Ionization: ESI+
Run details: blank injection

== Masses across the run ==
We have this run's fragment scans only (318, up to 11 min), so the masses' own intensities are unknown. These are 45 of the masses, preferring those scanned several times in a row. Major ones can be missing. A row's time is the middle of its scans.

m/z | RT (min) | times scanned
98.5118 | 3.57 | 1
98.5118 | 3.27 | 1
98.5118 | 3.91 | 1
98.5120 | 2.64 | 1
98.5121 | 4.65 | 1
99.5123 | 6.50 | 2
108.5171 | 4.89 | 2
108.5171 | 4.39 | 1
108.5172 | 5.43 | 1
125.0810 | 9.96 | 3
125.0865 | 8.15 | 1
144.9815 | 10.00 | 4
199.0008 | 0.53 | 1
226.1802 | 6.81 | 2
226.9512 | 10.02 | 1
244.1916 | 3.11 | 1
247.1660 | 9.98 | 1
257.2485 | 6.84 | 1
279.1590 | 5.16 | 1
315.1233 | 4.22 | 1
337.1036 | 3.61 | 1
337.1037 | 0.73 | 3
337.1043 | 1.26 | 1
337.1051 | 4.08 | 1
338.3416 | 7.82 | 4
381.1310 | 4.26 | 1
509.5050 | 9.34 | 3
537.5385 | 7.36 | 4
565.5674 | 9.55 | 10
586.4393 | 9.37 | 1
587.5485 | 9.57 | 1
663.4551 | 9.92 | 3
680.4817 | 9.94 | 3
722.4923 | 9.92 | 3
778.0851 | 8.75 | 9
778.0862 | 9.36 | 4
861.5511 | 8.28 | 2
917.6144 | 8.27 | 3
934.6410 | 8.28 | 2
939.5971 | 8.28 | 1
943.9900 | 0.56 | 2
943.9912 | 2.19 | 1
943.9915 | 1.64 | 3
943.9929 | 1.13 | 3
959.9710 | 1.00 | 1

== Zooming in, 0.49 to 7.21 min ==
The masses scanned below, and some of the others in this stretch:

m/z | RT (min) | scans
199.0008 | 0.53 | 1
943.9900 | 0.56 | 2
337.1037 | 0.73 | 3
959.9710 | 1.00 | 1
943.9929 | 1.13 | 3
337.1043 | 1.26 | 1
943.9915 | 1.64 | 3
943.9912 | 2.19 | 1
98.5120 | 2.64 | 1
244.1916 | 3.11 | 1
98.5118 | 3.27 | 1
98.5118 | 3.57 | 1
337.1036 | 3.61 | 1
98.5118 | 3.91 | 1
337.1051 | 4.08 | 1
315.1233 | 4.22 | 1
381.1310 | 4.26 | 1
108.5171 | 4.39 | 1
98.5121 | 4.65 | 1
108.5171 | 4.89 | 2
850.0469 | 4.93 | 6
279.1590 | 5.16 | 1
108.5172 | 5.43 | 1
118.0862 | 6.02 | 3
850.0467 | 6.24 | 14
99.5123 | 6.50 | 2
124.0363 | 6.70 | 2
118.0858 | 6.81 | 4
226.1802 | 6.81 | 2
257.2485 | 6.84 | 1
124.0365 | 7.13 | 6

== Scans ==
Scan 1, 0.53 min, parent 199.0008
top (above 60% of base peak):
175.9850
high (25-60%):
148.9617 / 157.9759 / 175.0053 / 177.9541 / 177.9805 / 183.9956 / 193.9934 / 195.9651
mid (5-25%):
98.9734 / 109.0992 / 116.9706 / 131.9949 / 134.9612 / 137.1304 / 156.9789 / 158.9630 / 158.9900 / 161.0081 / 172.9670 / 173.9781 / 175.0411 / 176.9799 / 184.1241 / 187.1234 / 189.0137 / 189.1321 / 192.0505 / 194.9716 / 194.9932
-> Likely inorganic or metal-containing ion. This scan alone may not settle the call. Estimated probability 0.78.

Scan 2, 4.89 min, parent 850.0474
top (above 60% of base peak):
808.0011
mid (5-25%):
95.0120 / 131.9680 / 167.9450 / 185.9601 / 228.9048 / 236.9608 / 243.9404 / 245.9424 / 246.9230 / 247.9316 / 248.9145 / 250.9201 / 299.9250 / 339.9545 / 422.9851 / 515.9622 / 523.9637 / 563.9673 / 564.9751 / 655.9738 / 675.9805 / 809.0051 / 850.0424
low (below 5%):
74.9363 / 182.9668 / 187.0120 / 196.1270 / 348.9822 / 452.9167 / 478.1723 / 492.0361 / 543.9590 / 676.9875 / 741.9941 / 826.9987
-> Losses from the precursor: C3H6 to 808.0011. By mass alone: 95.0120 C5H3O2+. Formula: undetermined. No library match.

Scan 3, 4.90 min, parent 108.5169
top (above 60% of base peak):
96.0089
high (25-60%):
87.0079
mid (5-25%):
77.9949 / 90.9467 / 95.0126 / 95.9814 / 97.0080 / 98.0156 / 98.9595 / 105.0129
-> Formula: undetermined. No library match.

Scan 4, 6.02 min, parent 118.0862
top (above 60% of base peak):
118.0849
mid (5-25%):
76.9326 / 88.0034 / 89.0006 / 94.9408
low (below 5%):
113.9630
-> The ion is C5H12NO2+.

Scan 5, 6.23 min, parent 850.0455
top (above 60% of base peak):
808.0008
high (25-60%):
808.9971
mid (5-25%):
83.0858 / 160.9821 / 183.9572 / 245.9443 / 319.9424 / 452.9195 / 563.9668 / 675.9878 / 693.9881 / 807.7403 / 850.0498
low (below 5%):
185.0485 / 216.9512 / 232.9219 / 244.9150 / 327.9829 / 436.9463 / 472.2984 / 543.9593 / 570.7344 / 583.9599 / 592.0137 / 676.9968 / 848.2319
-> Losses from the precursor: C3H6 to 808.0008. By mass alone: 83.0858 C6H11+. Formula: undetermined. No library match.

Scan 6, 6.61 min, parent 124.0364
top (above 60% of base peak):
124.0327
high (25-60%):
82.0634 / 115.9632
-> Tentative composition C4H7NNaO2+. This scan alone may not settle the call.

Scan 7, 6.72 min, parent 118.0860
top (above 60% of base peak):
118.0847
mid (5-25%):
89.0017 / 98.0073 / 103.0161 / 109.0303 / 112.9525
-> Tentative composition C5H12NO2+.

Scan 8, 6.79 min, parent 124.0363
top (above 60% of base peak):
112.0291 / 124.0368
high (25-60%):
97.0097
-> Tentative composition C4H7NNaO2+. This scan alone may not settle the call.

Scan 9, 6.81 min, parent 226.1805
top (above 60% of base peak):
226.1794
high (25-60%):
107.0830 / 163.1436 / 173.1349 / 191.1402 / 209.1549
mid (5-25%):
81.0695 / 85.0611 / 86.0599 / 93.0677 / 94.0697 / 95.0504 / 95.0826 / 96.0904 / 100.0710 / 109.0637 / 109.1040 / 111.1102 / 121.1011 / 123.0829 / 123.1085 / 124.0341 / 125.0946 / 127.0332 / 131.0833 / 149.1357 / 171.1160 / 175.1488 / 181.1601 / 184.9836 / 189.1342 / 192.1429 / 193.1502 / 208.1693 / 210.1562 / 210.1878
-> The ion is C13H24NO2+.

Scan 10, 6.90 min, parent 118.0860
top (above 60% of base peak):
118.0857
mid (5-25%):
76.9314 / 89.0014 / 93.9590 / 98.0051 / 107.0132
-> Tentative composition C5H12NO2+.

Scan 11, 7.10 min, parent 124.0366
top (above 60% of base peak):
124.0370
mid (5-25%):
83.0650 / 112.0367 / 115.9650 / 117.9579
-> Tentative composition C4H7NNaO2+. This scan alone may not settle the call.

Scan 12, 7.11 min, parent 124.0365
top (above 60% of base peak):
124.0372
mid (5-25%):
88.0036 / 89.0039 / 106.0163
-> Tentative composition C4H7NNaO2+. This scan alone may not settle the call.

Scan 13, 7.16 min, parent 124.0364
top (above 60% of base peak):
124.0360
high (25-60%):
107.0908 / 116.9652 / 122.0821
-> Tentative composition C4H7NNaO2+. This scan alone may not settle the call.

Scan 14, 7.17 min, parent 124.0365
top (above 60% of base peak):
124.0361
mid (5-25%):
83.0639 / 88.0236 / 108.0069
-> Tentative composition C4H7NNaO2+. This scan alone may not settle the call.

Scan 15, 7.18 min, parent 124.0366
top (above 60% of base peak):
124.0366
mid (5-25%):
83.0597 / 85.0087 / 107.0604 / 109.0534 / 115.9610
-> Tentative composition C4H7NNaO2+. This scan alone may not settle the call.

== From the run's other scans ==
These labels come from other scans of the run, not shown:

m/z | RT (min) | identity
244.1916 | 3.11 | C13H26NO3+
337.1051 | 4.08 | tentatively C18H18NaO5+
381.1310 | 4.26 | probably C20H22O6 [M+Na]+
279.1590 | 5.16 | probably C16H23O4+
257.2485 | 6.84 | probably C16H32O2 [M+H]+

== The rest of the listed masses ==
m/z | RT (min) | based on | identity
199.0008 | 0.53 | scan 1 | probably an inorganic or metal-containing ion
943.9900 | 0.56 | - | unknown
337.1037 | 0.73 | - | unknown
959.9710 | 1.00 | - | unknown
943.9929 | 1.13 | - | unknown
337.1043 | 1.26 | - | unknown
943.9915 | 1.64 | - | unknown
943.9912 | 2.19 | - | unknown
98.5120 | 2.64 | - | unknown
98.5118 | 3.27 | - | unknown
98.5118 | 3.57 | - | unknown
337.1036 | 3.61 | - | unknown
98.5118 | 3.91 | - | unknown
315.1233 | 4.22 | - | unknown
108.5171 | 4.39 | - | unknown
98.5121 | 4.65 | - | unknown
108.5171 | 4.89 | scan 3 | unknown
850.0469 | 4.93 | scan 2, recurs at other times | unknown (perhaps background, or a peak's tail)
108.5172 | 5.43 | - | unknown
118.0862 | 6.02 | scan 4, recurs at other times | probably C5H12NO2+ (perhaps background, or a peak's tail)
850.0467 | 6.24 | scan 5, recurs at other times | unknown (perhaps background, or a peak's tail)
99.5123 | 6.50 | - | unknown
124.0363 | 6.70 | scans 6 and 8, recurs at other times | tentatively C4H7NNaO2+ (perhaps background, or a peak's tail)
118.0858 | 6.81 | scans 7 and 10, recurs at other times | tentatively C5H12NO2+ (perhaps background, or a peak's tail)
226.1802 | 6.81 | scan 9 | probably C13H24NO2+
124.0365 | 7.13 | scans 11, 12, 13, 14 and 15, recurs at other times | tentatively C4H7NNaO2+ (perhaps background, or a peak's tail)